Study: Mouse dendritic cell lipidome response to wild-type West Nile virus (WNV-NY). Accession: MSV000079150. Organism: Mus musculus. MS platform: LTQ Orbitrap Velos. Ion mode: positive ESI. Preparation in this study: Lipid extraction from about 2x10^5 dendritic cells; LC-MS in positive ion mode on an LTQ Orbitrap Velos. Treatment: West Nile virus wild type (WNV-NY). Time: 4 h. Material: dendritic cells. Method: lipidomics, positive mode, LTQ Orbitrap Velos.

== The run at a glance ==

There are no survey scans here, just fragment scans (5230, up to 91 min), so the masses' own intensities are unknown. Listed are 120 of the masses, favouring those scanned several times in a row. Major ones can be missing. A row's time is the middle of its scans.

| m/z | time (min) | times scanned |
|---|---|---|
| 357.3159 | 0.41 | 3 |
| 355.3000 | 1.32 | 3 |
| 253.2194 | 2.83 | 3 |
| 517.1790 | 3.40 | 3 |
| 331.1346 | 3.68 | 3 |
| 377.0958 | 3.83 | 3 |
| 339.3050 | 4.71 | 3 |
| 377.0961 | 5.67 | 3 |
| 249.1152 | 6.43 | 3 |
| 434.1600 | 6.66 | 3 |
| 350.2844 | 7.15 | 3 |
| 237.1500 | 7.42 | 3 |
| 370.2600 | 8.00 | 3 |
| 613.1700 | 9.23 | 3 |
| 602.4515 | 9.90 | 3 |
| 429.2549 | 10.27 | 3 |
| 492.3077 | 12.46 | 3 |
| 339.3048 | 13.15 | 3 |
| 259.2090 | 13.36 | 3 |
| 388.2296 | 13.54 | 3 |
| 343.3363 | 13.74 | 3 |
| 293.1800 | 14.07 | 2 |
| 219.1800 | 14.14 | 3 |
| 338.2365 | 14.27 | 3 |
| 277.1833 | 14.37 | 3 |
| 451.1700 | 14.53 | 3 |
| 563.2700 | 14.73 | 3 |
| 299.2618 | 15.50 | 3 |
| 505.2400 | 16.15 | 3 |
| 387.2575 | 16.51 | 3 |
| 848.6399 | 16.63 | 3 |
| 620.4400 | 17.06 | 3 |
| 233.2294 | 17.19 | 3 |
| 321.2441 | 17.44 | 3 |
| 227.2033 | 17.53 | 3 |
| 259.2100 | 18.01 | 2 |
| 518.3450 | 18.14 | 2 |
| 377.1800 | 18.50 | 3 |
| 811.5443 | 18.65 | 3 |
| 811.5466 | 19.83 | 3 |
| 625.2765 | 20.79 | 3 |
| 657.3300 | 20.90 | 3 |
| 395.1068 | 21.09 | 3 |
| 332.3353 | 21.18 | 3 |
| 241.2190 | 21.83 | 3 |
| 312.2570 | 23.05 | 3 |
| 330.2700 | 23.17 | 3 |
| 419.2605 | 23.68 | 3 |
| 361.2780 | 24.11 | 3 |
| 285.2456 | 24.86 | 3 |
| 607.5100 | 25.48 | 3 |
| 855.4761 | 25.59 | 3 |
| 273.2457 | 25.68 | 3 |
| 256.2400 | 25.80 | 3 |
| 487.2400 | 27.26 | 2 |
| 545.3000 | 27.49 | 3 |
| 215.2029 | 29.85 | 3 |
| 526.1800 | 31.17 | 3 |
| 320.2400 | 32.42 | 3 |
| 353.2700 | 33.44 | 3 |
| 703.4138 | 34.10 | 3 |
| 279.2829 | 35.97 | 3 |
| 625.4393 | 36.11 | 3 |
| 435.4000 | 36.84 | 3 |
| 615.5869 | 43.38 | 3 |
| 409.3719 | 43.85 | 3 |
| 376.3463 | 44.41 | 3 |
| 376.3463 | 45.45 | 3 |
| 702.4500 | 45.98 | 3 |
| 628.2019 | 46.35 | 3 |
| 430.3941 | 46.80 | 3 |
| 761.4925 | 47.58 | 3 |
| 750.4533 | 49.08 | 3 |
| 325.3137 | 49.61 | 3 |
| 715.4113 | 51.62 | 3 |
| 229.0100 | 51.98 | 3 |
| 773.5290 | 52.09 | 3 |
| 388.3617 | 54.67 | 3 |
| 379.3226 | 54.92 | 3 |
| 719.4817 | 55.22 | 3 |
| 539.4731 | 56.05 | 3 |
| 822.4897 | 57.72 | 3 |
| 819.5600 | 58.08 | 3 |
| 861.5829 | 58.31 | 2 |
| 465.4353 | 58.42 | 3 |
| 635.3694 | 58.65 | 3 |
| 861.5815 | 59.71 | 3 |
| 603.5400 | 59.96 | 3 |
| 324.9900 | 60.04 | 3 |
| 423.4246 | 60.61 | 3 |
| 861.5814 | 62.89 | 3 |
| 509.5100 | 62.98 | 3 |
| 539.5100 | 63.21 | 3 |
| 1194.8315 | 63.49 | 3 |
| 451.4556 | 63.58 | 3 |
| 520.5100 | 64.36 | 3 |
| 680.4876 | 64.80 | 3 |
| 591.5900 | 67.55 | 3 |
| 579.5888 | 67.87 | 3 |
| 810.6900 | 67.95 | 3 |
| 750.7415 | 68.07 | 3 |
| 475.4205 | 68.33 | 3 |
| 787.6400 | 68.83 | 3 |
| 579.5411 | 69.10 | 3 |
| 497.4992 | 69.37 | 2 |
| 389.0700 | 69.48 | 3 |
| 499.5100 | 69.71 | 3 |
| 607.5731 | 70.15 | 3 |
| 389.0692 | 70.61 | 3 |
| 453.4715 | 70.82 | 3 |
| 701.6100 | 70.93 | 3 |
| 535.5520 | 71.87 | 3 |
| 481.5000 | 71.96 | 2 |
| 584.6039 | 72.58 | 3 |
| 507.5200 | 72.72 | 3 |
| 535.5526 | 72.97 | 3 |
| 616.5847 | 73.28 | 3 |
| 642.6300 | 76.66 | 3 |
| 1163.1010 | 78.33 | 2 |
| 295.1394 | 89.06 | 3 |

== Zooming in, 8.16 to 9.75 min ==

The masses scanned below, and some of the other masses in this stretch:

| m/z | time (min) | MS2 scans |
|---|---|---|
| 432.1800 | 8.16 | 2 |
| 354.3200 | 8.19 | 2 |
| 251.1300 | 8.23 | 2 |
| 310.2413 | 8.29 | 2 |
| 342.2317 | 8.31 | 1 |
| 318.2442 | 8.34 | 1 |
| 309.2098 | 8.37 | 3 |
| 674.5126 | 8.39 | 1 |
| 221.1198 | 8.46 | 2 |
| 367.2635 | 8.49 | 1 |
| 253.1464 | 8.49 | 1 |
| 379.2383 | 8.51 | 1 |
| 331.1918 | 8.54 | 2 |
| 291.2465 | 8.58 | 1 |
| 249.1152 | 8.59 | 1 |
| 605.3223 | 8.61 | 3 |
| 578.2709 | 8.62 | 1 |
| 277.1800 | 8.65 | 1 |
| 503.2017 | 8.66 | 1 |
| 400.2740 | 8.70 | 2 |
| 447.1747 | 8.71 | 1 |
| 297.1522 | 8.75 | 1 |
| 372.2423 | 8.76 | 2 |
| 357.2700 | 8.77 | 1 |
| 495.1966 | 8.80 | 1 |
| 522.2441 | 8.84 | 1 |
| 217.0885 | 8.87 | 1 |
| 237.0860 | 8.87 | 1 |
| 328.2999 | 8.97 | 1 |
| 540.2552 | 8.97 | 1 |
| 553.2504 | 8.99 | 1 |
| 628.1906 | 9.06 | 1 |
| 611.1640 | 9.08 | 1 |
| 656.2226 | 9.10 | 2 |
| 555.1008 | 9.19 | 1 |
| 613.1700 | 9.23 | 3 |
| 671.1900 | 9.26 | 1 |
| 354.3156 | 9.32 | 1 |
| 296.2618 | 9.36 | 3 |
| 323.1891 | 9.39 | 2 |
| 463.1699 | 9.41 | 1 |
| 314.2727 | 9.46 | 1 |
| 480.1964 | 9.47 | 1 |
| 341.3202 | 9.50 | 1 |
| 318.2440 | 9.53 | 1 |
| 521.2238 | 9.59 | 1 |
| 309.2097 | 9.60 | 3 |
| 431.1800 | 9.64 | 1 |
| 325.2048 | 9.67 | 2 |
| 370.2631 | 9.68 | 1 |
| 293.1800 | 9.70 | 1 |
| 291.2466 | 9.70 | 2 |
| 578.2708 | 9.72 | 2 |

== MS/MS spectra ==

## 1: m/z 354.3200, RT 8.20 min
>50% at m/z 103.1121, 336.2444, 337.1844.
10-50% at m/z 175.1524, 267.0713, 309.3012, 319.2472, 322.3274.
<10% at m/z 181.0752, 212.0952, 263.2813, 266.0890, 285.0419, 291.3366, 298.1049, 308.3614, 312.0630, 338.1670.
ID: Precursor loses CH3NO to 309.3012. Fragments with one fitting formula: 103.1121 C6H15O+.

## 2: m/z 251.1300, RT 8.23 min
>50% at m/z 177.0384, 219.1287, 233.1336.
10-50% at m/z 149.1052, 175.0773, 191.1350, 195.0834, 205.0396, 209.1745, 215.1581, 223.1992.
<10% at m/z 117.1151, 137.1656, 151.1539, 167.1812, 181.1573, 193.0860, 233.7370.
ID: Fragments with one fitting formula: 117.1151 C4H13N4+.

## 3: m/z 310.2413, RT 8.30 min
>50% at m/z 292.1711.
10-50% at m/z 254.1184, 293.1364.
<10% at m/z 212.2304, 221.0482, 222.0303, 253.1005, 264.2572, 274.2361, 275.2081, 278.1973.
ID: Best ion formula, uncertain: C18H32NO3+. This scan alone may not settle the call. Much of the strong signal is not assigned to this ion.

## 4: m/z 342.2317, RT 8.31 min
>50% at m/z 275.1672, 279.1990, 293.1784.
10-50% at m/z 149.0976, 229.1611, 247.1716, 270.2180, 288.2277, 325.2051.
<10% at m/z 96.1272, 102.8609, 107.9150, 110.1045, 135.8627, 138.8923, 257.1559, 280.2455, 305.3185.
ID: Likely formula C18H28O5 ([M+NH4]+, ion C18H32NO5+). Confidence 0.95.

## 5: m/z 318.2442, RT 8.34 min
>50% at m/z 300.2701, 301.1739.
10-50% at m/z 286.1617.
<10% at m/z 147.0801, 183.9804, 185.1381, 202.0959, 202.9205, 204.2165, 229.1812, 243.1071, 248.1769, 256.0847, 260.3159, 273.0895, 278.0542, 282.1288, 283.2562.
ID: Best ion formula, uncertain: C18H33NNaO2+. This ion alone may not settle the call.

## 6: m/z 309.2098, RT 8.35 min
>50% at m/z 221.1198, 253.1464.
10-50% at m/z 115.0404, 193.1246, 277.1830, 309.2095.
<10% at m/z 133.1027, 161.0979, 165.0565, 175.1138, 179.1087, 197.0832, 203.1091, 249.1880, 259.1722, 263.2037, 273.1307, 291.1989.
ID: Likely formula C18H28O4 ([M+H]+, ion C18H29O4+). Confidence 0.95.

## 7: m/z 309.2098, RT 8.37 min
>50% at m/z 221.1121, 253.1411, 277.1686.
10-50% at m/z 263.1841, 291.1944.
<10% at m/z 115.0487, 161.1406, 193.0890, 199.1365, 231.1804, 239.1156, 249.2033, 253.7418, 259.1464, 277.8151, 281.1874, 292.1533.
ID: Ion formula C18H29O4+; adduct and structure open. This scan alone may not settle the call. Much of the strong signal is not assigned to this ion.

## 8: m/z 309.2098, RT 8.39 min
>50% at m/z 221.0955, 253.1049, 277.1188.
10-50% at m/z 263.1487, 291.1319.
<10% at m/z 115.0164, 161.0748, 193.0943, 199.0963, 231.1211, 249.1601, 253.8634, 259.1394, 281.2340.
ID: Ion formula C18H29O4+; adduct and structure open. This scan alone may not settle the call. Much of the strong signal is not assigned to this ion.

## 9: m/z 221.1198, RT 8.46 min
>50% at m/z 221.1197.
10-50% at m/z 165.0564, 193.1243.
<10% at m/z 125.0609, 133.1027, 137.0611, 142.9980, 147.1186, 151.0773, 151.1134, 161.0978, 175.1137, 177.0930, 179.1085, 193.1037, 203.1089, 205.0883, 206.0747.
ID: Likely formula C13H16O3 ([M+H]+, ion C13H17O3+). Confidence 0.93.
Ranked candidates for C13H16O3 [M+H]+: 8-methoxy-2,2-dimethyl-3,4-dihydrochromene-6-carbaldehyde, COc1cc(C=O)cc2c1OC(C)(C)CC2 (10%); 7-methoxy-2,2-dimethyl-3,4-dihydrochromene-6-carbaldehyde, COc1cc2c(cc1C=O)CCC(C)(C)O2 (4%); 2-hydroxy-4-methoxy-5-(2-methylbut-3-en-2-yl)benzaldehyde, C=CC(C)(C)c1cc(C=O)c(O)cc1OC (3%); none of these (83%)

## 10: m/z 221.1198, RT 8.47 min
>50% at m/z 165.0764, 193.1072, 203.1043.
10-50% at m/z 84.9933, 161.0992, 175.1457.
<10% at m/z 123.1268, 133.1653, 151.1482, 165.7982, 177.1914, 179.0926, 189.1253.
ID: Precursor loses C2H4O2 to 161.0992. Best ion formula, uncertain: C13H17O3+. This scan alone may not settle the call. Much of the strong signal is not assigned to this ion.

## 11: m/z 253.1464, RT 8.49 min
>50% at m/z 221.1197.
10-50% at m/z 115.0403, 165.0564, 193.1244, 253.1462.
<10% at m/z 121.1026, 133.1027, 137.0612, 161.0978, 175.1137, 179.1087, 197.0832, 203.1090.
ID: Likely formula C14H20O4 ([M+H]+, ion C14H21O4+). Confidence 0.96.
Ranked candidates for C14H20O4 [M+H]+: COC(=O)CCC(=O)C1=C(C)C(=O)CCC1(C)C (in silico) (9%); COC(=O)C1(C)CC2C(=O)CC1(C)C(=O)C2(C)C (7%); none of these (84%)

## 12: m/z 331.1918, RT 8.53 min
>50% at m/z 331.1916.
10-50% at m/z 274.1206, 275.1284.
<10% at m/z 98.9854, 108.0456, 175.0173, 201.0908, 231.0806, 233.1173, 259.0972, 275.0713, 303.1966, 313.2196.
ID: Precursor loses CO to 303.1966, C4H8 to 275.1284. Best ion formula, uncertain: C18H28NaO4+. Confidence 0.51.

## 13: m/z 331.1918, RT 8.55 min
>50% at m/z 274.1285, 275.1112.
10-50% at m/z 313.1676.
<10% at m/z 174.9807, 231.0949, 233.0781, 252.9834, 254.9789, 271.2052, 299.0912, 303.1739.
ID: Best ion formula, uncertain: C18H28NaO4+. This ion alone may not settle the call. Much of the strong signal is not assigned to this ion.

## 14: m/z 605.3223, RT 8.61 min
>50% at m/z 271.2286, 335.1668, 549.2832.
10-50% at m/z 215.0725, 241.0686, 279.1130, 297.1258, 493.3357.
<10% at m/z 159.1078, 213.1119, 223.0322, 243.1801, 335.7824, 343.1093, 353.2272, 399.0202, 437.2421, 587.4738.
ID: [M+H]+ of C33H50O6P2, probably Bis (2,4-di-tert-butylphenyl) pentaerythritol diphosphite, CC(C)(C)c1ccc(OP2OCC3(CO2)COP(Oc2ccc(C(C)(C)C)cc2C(C)(C)C)OC3)c(C(C)(C)C)c1. Confidence 0.73. Class: Benzene and substituted derivatives. This scan alone may not settle the call.
Ranked candidates for C33H50O6P2 [M+H]+: Bis (2,4-di-tert-butylphenyl) pentaerythritol diphosphite, CC(C)(C)c1ccc(OP2OCC3(CO2)COP(Oc2ccc(C(C)(C)C)cc2C(C)(C)C)OC3)c(C(C)(C)C)c1 (73%); none of these (27%)

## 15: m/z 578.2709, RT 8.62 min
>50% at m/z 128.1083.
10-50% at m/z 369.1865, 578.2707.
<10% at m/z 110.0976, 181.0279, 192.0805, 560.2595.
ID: Ranked ion formulas (unconfirmed): C33H41NO6P+, score 0.77; C35H36N3O5+, score 0.15.

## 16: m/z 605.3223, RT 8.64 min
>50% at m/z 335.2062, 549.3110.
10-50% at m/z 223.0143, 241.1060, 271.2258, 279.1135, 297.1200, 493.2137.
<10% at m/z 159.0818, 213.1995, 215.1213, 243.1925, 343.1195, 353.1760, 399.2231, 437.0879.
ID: [M+H]+ of C33H50O6P2, probably Bis (2,4-di-tert-butylphenyl) pentaerythritol diphosphite, CC(C)(C)c1ccc(OP2OCC3(CO2)COP(Oc2ccc(C(C)(C)C)cc2C(C)(C)C)OC3)c(C(C)(C)C)c1. This scan alone may not settle the call. Confidence 0.73.
Ranked candidates for C33H50O6P2 [M+H]+: Bis (2,4-di-tert-butylphenyl) pentaerythritol diphosphite, CC(C)(C)c1ccc(OP2OCC3(CO2)COP(Oc2ccc(C(C)(C)C)cc2C(C)(C)C)OC3)c(C(C)(C)C)c1 (73%); none of these (27%)

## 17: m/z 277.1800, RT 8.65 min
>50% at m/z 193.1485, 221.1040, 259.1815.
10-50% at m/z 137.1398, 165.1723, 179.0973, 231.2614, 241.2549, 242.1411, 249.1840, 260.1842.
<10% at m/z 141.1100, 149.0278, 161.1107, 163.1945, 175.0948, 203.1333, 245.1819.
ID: Precursor loses CO to 249.1840.

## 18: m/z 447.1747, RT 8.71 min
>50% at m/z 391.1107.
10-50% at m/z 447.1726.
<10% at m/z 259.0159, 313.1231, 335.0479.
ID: Precursor loses C4H8 to 391.1107. Ranked ion formulas (unconfirmed): C27H28O4P+, score 0.64. If right, neutral C27H27O4P, [M+H]+.

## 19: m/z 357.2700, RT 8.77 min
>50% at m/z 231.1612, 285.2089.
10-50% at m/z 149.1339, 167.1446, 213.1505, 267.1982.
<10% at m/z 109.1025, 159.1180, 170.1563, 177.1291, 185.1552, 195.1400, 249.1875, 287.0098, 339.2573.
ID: Ranked ion formulas (unconfirmed): C20H37O5+, score 0.58. If right, neutral C20H36O5, [M+H]+.

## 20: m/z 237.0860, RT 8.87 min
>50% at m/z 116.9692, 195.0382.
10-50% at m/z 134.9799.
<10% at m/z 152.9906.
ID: Reads as calcium adduct ion (CaC8H21O3S+). Confidence 0.93.

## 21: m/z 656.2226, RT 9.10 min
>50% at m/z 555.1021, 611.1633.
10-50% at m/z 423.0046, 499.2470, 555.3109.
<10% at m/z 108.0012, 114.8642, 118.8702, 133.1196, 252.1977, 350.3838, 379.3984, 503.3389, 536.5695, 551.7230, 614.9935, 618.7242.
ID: Precursor loses C2H7N to 611.1633. Ranked ion formulas (unconfirmed): C29H38NO16+, score 0.13.

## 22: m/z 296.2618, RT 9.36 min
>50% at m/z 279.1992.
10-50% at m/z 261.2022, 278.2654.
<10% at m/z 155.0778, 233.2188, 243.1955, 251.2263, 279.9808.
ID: Best ion formula, uncertain: C18H34NO2+. Much of the strong signal is not assigned to this ion.

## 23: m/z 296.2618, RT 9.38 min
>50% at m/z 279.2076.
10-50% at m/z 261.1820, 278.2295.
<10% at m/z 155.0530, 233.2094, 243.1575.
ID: Ion formula C18H34NO2+; adduct and structure open. This scan alone may not settle the call. Much of the strong signal is not assigned to this ion.

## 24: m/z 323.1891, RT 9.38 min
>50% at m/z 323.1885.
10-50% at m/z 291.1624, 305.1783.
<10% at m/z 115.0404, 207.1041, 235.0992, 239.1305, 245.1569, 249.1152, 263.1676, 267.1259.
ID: Precursor loses H2O to 305.1783, CH4O to 291.1624. Likely formula C18H26O5 ([M+H]+, ion C18H27O5+). This scan alone may not settle the call. Confidence 0.82.

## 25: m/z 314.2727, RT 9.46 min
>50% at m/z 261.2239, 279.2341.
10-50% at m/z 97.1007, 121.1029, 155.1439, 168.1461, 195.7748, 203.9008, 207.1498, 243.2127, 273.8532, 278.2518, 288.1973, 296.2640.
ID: Ion formula C18H36NO3+; adduct and structure open. Confidence 0.99.

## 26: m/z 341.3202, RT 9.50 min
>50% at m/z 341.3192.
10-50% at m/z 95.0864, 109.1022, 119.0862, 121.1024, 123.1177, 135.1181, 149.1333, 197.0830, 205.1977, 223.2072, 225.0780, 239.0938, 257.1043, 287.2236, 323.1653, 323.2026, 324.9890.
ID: Best ion formula, uncertain: C20H41N2O2+. The call may need more than this one scan.

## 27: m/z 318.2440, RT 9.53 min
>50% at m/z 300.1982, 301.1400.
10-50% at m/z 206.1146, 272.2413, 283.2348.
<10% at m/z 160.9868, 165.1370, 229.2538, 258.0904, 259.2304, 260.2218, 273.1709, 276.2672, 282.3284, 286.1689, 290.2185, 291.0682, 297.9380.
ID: Precursor loses CH2O2 to 272.2413. Ion formula C18H33NNaO2+; adduct and structure open. This ion alone may not settle the call. Much of the strong signal is not assigned to this ion.

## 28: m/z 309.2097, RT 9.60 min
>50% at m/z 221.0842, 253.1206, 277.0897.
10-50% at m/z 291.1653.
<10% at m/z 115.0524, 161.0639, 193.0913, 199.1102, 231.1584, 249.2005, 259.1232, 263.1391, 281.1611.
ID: Ion formula C18H29O4+; adduct and structure open. This scan alone may not settle the call. Much of the strong signal is not assigned to this ion.

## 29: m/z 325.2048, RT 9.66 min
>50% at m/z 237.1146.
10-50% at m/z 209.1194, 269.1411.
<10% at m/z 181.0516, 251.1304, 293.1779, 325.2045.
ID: Precursor loses C4H8 to 269.1411. Likely formula C18H28O5 ([M+H]+, ion C18H29O5+). Confidence 0.82.

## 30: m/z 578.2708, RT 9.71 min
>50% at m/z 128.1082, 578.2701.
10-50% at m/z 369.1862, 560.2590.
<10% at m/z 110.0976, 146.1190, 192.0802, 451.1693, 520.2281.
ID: Precursor loses H2O to 560.2590. Ranked ion formulas (unconfirmed): C33H41NO6P+, score 0.74; C35H36N3O5+, score 0.18.

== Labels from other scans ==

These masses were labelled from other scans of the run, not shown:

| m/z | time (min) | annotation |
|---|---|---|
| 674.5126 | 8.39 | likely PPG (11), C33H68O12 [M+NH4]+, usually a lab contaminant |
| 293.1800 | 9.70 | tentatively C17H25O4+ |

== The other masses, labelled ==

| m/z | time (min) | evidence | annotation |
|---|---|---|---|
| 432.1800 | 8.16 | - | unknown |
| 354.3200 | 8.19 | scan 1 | unknown |
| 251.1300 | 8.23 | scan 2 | unknown |
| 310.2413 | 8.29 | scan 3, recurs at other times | tentatively C18H32NO3+ (the spectrum may be mixed) (perhaps background, or a peak's tail) |
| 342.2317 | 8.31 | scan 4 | probably C18H28O5 [M+NH4]+ |
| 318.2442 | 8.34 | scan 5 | tentatively C18H33NNaO2+ |
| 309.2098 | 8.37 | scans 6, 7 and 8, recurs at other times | probably C18H28O4 [M+H]+ (perhaps background, or a peak's tail) |
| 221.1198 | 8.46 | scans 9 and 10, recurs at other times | probably C13H16O3 [M+H]+ (perhaps background, or a peak's tail) |
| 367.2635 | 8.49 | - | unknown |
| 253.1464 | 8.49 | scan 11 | probably C14H20O4 [M+H]+ |
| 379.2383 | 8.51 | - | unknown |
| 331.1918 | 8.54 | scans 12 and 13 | tentatively C18H28NaO4+ |
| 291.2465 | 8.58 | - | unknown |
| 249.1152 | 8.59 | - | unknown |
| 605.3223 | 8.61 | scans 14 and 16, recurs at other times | likely Bis (2,4-di-tert-butylphenyl) pentaerythritol diphosphite, C33H50O6P2 [M+H]+, usually a lab contaminant (perhaps background, or a peak's tail) |
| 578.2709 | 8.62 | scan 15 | unknown |
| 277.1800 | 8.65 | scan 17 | unknown |
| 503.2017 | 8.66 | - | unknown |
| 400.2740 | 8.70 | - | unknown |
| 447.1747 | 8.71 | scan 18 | unknown |
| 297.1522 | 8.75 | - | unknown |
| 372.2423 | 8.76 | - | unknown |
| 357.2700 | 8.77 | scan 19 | unknown |
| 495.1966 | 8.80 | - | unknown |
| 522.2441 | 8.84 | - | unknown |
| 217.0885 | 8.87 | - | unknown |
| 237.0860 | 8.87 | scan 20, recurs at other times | probably a calcium adduct ion (perhaps background, or a peak's tail) |
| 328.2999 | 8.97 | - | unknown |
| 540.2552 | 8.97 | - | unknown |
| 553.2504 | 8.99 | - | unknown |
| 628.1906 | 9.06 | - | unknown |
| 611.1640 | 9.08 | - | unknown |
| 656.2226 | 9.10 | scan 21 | unknown |
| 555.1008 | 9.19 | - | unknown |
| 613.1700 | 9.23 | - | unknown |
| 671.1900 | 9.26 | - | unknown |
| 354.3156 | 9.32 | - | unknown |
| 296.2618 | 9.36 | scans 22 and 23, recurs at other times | tentatively C18H34NO2+ (the spectrum may be mixed) (perhaps background, or a peak's tail) |
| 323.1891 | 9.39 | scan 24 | probably C18H26O5 [M+H]+ |
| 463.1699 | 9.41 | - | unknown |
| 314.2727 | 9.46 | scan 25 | C18H36NO3+ |
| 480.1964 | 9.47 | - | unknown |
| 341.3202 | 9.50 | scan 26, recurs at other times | tentatively C20H41N2O2+ (perhaps background, or a peak's tail) |
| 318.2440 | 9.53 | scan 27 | probably C18H33NNaO2+ (the spectrum may be mixed) |
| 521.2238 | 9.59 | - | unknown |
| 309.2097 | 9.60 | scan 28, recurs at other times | probably C18H29O4+ (the spectrum may be mixed) (perhaps background, or a peak's tail) |
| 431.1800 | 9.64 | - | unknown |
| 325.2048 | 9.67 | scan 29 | probably C18H28O5 [M+H]+ |
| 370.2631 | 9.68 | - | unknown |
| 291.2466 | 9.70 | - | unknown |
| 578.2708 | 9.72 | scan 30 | unknown |